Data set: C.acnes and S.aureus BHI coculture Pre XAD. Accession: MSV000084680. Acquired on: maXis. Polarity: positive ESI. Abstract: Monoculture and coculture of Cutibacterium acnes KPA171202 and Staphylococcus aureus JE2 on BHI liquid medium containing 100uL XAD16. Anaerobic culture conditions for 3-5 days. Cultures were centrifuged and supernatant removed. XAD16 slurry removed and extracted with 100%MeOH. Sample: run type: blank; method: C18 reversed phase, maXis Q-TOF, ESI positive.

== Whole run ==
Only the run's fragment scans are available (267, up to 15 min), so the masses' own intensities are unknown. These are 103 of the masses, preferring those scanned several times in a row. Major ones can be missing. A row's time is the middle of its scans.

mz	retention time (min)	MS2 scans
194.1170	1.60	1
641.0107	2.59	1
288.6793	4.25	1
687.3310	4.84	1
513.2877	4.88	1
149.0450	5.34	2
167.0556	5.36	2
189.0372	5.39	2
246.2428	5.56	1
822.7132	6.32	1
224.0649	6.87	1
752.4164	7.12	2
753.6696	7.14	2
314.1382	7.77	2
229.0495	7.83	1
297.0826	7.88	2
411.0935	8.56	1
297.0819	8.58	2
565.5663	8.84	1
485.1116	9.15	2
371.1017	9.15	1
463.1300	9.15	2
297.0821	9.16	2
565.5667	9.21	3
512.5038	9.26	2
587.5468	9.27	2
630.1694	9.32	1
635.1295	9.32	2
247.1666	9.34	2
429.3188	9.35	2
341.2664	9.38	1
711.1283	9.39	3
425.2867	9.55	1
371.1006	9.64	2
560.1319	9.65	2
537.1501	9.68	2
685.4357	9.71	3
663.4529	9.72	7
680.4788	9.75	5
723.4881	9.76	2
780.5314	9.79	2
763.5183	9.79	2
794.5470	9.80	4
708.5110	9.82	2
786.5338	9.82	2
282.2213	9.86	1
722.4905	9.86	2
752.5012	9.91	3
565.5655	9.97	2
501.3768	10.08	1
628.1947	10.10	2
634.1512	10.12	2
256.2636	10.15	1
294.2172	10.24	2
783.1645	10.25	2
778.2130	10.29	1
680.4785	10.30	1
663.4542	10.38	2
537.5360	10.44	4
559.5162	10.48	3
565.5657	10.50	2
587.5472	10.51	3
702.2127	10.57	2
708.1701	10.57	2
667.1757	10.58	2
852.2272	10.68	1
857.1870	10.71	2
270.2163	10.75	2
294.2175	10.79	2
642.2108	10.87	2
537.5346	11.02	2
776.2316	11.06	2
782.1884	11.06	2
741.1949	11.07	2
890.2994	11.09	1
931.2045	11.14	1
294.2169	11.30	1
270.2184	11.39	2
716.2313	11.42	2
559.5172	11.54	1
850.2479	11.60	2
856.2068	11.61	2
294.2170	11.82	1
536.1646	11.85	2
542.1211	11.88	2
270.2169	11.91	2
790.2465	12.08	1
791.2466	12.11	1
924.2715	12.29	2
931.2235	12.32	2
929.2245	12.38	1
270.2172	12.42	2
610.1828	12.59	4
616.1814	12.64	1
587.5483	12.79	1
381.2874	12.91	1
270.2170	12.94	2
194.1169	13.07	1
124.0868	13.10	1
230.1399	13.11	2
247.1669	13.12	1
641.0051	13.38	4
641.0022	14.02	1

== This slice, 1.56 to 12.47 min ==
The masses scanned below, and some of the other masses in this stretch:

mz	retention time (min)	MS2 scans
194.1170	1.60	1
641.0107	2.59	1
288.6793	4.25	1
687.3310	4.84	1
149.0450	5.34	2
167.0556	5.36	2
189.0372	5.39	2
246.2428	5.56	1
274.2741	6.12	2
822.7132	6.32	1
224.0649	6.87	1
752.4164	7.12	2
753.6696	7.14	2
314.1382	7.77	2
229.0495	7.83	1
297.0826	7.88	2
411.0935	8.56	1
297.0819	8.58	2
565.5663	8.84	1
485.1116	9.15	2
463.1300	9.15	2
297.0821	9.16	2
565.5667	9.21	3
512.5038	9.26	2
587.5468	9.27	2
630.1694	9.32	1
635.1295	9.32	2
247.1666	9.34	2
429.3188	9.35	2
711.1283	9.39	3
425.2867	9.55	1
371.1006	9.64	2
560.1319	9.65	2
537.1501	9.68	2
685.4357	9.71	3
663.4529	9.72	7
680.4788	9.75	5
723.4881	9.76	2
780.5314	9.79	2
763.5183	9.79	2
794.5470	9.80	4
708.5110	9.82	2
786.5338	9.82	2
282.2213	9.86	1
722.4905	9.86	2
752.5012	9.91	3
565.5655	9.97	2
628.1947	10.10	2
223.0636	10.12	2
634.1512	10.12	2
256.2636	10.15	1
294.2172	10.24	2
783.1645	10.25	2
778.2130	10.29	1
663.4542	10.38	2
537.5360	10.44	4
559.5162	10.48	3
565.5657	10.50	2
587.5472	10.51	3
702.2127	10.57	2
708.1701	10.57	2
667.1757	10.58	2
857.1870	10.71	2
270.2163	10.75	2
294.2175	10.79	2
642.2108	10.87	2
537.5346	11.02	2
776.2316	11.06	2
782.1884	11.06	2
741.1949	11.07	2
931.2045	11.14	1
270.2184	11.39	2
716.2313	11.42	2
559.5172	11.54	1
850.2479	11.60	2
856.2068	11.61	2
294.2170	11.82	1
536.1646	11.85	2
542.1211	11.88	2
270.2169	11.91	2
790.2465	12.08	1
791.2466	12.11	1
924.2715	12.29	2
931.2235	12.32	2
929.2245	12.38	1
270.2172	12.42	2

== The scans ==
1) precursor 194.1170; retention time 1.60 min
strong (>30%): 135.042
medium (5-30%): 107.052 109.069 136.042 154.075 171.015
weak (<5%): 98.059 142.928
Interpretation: Best ion formula, uncertain: C11H16NO2+. The call may need more than this one scan. Some main peaks are unassigned, so the spectrum may be mixed.

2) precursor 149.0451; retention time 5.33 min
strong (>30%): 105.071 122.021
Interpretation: Best ion formula, uncertain: C5H9O5+. A better scan would help confirm this.

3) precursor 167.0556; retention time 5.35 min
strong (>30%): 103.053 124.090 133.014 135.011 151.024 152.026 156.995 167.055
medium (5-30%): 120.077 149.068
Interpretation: Best ion formula, uncertain: C5H11O6+. Another ion of the same compound would help confirm this. Some main peaks are unassigned, so the spectrum may be mixed.

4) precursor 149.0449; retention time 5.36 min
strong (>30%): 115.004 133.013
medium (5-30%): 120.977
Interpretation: Best ion formula, uncertain: C5H9O5+. A better scan would help confirm this.

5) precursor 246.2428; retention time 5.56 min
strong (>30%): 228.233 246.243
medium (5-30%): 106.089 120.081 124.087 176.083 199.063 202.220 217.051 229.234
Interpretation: Likely formula C14H31NO2 ([M+H]+, ion C14H32NO2+).

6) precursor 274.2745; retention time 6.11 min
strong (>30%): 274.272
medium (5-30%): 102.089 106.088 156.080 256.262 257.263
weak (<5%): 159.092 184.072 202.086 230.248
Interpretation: Composition C16H36NO2+; not identified further. A better scan would help confirm this.

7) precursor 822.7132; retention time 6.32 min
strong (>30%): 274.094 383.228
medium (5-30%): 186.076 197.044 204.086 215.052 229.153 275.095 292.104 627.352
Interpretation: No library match. No formula scored well.

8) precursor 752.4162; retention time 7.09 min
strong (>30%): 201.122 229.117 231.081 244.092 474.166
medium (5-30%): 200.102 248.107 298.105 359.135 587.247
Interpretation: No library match. No formula scored well.

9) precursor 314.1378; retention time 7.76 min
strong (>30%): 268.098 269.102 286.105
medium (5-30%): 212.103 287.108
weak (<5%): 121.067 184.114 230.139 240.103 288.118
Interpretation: Composition C18H20NO4+; not identified further. A better scan would help confirm this.

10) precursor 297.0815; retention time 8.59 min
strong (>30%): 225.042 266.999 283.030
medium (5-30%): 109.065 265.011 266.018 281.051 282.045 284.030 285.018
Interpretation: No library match. No formula scored well. By mass alone: 109.065 C7H9O+.

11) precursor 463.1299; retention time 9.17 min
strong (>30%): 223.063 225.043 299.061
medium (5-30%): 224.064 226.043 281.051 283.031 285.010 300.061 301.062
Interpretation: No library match. No formula scored well.

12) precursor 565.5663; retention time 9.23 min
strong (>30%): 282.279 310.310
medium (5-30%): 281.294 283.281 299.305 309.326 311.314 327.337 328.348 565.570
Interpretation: Likely N-[2-(hexadecanoylamino)ethyl]octadecanamide, CCCCCCCCCCCCCCCCCC(=O)NCCNC(=O)CCCCCCCCCCCCCCC or a close isomer (C36H72N2O2, [M+H]+).

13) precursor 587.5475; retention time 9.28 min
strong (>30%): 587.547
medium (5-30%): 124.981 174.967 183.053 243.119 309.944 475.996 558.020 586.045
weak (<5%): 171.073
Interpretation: Comes out with scan 12, and the two masses fit one molecule, C36H72N2O2, as [M+H]+ there and [M+Na]+ here. The ion is then C36H72N2NaO2+.

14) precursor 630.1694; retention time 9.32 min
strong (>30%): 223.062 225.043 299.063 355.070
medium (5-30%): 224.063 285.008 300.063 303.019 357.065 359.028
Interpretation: Reads as siloxane background ion.

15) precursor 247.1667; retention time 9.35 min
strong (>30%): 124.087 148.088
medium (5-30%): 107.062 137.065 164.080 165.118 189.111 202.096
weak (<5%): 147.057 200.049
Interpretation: Composition C12H19N6+; not identified further. A better scan would help confirm this.

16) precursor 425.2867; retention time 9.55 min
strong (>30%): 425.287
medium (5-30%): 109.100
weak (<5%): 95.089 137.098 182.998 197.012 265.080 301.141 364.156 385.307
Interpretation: Tentatively Span 40, CCCCCCCCCCCCCCCC(=O)OCC(O)C1OCC(O)C1O or a related isomer (C22H42O6, [M+Na]+).

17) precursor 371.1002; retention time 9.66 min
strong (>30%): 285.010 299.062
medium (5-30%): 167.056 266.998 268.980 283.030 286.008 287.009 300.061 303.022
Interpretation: Reads as siloxane background ion.

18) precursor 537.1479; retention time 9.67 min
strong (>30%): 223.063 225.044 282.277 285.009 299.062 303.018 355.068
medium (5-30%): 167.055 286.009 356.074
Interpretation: Reads as siloxane background ion.

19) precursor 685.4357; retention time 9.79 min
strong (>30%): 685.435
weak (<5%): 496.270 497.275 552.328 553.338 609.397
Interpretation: Best ion formula, uncertain: C42H63NaO4P+. Another ion of the same compound would help confirm this.

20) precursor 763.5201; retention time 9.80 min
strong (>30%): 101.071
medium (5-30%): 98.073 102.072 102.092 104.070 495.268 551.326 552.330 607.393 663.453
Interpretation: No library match. No formula scored well. By mass alone: 104.070 C4H10NO2+, 102.092 C5H12NO+, 101.071 C4H9N2O+.

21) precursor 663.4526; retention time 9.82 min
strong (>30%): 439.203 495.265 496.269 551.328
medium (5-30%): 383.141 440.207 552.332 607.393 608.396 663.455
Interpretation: Tris(2,4-di-tert-butylphenyl)phosphate, C42H63O4P, [M+H]+, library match (level 2). SMILES CC(C)(C)c1ccc(OP(=O)(Oc2ccc(C(C)(C)C)cc2C(C)(C)C)Oc2ccc(C(C)(C)C)cc2C(C)(C)C)c(C(C)(C)C)c1. Belongs to Organic acids and derivatives > Organic phosphoric acids and derivatives.

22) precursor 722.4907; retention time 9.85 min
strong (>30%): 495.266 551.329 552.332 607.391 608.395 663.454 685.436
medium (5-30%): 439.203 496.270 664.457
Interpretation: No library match. No formula scored well.

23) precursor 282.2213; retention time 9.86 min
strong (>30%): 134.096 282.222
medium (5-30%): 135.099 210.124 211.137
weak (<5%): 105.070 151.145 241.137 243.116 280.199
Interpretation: Likely formula C20H27N ([M+H]+, ion C20H28N+). A better scan would help confirm this.
Possible structures for C20H27N [M+H]+ (probability): N-phenyl-4-(2,4,4-trimethylpentan-2-yl)aniline, CC(C)(C)CC(C)(C)c1ccc(Nc2ccccc2)cc1, p=17%; DBDPA, CC(C)(C)c1ccc(Nc2ccc(C(C)(C)C)cc2)cc1, p=13%; N-butan-2-yl-2,4,6-trimethyl-N-(4-methylphenyl)aniline, CCC(C)N(c1ccc(C)cc1)c1c(C)cc(C)cc1C, p=4%; something else, p=66%

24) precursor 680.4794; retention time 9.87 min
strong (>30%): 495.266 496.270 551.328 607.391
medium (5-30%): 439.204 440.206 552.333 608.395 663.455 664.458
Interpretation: Appears at about the same time as scan 21, and the two masses fit one molecule, C42H63O4P, as [M+H]+ there and [M+NH4]+ here. Likely Tris(2,4-di-tert-butylphenyl)phosphate, CC(C)(C)c1ccc(OP(=O)(Oc2ccc(C(C)(C)C)cc2C(C)(C)C)Oc2ccc(C(C)(C)C)cc2C(C)(C)C)c(C(C)(C)C)c1 (C42H63O4P, [M+NH4]+). Class: Organic phosphoric acids and derivatives.
Possible structures for C42H63O4P [M+NH4]+ (probability): Tris(2,4-di-tert-butylphenyl)phosphate, CC(C)(C)c1ccc(OP(=O)(Oc2ccc(C(C)(C)C)cc2C(C)(C)C)Oc2ccc(C(C)(C)C)cc2C(C)(C)C)c(C(C)(C)C)c1, p=80%; something else, p=20%

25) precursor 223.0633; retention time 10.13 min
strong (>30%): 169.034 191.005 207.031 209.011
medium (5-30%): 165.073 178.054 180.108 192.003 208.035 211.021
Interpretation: Reads as metal adduct ion.

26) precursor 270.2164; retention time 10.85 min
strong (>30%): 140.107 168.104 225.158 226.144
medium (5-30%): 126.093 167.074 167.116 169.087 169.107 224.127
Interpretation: Composition C14H28N3O2+; not identified further. A better scan would help confirm this. Some main peaks are unassigned, so the spectrum may be mixed.

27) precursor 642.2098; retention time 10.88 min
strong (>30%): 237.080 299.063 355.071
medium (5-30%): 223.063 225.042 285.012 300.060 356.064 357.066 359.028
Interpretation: Reads as siloxane background ion.

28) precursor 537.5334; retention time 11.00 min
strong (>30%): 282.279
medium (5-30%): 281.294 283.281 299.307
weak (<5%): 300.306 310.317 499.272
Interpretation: Best ion formula, uncertain: C34H69N2O2+. A better scan would help confirm this.
Possible structures for C34H68N2O2 [M+H]+ (probability): N-[2-(hexadecanoylamino)ethyl]hexadecanamide, CCCCCCCCCCCCCCCC(=O)NCCNC(=O)CCCCCCCCCCCCCCC, p=38%; something else, p=62%

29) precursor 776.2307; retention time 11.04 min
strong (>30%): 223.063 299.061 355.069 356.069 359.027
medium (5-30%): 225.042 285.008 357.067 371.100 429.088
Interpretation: Reads as siloxane background ion.

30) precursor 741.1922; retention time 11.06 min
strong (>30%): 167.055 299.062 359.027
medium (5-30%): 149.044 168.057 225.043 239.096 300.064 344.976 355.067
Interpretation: Reads as siloxane background ion.

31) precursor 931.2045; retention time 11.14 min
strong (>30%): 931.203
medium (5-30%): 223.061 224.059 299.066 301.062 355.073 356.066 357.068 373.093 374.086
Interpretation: Reads as siloxane background ion. A better scan would help confirm this.

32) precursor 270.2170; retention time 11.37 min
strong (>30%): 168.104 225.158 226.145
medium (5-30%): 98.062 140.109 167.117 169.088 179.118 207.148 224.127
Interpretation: Best ion formula, uncertain: C14H28N3O2+. A better scan would help confirm this. Some main peaks are unassigned, so the spectrum may be mixed.

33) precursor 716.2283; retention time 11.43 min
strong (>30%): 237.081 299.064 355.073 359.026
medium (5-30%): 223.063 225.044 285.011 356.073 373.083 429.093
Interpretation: Reads as siloxane background ion.

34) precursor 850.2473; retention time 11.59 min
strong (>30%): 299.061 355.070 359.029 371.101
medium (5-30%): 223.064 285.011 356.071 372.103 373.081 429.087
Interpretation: Reads as siloxane background ion.

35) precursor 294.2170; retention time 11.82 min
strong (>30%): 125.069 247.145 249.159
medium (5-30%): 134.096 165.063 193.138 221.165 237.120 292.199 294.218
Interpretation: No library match. No formula scored well. Precursor loses C2H7N to 249.159. By mass alone: 134.096 C9H12N+.

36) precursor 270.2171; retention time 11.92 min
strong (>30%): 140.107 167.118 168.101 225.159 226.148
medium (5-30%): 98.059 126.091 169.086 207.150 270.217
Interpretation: Best ion formula, uncertain: C14H28N3O2+.

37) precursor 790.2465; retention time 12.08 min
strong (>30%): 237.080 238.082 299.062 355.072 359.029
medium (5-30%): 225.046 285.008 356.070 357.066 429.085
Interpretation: Reads as siloxane background ion.

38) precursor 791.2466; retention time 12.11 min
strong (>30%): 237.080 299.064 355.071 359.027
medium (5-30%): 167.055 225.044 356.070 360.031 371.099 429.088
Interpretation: Reads as siloxane background ion.

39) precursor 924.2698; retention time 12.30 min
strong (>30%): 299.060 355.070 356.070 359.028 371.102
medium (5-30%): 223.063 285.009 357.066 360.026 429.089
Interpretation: Reads as siloxane background ion.

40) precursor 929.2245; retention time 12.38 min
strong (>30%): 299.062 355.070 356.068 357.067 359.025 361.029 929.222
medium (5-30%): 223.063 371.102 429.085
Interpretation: Reads as siloxane background ion.

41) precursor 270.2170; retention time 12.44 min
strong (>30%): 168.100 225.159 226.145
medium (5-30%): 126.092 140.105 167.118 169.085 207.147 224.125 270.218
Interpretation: Best ion formula, uncertain: C14H28N3O2+. Some main peaks are unassigned, so the spectrum may be mixed.

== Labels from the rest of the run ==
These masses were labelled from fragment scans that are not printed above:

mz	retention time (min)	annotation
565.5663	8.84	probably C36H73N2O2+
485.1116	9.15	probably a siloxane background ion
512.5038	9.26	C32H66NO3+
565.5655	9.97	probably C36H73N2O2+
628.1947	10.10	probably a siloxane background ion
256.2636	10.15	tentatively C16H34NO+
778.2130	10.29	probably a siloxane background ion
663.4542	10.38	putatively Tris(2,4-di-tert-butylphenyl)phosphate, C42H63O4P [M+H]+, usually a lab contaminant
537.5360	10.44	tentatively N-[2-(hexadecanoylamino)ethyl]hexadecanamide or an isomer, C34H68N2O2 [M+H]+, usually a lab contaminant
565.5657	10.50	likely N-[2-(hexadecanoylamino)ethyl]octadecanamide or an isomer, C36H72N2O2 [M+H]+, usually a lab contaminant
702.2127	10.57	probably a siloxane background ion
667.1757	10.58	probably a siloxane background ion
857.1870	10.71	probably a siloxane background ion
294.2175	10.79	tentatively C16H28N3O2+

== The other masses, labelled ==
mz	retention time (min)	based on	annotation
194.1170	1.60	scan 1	tentatively C11H16NO2+ (the spectrum may be mixed)
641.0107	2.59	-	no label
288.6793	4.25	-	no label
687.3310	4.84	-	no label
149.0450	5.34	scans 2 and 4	tentatively C5H9O5+
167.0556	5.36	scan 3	tentatively C5H11O6+ (the spectrum may be mixed)
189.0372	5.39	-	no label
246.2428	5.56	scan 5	probably C14H31NO2 [M+H]+
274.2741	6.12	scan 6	probably C16H36NO2+
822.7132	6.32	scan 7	no label
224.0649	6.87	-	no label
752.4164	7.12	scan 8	no label
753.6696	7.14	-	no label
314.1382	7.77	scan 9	probably C18H20NO4+
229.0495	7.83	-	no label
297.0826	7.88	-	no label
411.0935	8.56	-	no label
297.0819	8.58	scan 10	no label
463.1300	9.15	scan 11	no label
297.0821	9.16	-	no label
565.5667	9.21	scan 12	likely N-[2-(hexadecanoylamino)ethyl]octadecanamide or an isomer, C36H72N2O2 [M+H]+, usually a lab contaminant
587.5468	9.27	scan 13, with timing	probably [M+Na]+ of the molecule that gives 565.5667 (likely N-[2-(hexadecanoylamino)ethyl]octadecanamide or an isomer), usually a lab contaminant
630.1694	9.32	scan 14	probably a siloxane background ion
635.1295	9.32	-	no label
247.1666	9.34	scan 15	probably C12H19N6+
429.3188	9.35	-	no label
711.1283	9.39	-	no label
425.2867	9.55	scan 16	tentatively Span 40 or an isomer, C22H42O6 [M+Na]+, usually a lab contaminant
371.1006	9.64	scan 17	probably a siloxane background ion
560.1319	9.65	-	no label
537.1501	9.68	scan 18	probably a siloxane background ion
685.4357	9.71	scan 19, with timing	probably [M+Na]+ of the molecule that gives 663.4529 (putatively Tris(2,4-di-tert-butylphenyl)phosphate), usually a lab contaminant
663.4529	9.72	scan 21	putatively Tris(2,4-di-tert-butylphenyl)phosphate, C42H63O4P [M+H]+, usually a lab contaminant
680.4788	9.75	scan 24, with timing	probably [M+NH4]+ of the molecule that gives 663.4529 (putatively Tris(2,4-di-tert-butylphenyl)phosphate), usually a lab contaminant
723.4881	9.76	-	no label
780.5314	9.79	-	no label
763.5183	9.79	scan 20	no label
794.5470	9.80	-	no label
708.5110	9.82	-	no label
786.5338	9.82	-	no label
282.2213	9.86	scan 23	probably C20H27N [M+H]+
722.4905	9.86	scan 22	no label
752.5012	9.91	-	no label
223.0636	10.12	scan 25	probably a metal adduct ion
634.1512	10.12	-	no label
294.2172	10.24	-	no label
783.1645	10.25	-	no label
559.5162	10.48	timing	probably [M+Na]+ of the molecule that gives 537.5360 (tentatively N-[2-(hexadecanoylamino)ethyl]hexadecanamide or an isomer), usually a lab contaminant
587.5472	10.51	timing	probably [M+Na]+ of the molecule that gives 565.5657 (likely N-[2-(hexadecanoylamino)ethyl]octadecanamide or an isomer), usually a lab contaminant
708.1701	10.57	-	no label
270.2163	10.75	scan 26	probably C14H28N3O2+ (the spectrum may be mixed)
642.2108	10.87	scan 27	probably a siloxane background ion
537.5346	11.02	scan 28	tentatively C34H69N2O2+
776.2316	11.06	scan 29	probably a siloxane background ion
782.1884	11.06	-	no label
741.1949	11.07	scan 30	probably a siloxane background ion
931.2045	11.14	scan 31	probably a siloxane background ion
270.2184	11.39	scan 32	tentatively C14H28N3O2+ (the spectrum may be mixed)
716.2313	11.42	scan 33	probably a siloxane background ion
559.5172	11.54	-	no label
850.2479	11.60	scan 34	probably a siloxane background ion
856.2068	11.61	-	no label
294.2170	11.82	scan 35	no label
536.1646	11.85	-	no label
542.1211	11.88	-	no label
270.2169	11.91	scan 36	tentatively C14H28N3O2+
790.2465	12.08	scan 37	probably a siloxane background ion
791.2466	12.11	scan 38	probably a siloxane background ion
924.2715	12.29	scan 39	probably a siloxane background ion
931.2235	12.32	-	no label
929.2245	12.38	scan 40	probably a siloxane background ion
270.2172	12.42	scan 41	tentatively C14H28N3O2+ (the spectrum may be mixed)

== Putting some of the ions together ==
- At 9.21 min, 2 masses probably come from one molecule, likely N-[2-(hexadecanoylamino)ethyl]octadecanamide or an isomer (C36H72N2O2), usually a lab contaminant: 565.5667 [M+H]+ and 587.5468 [M+Na]+.
- At 9.72 min, 3 masses probably come from one molecule, putatively Tris(2,4-di-tert-butylphenyl)phosphate (C42H63O4P), usually a lab contaminant: 663.4529 [M+H]+, 685.4357 [M+Na]+ and 680.4788 [M+NH4]+.
- At 10.44 min, 2 masses probably come from one molecule, tentatively N-[2-(hexadecanoylamino)ethyl]hexadecanamide or an isomer (C34H68N2O2), usually a lab contaminant: 537.5360 [M+H]+ and 559.5162 [M+Na]+.
- At 10.50 min, 2 masses probably come from one molecule, likely N-[2-(hexadecanoylamino)ethyl]octadecanamide or an isomer (C36H72N2O2), usually a lab contaminant: 565.5657 [M+H]+ and 587.5472 [M+Na]+.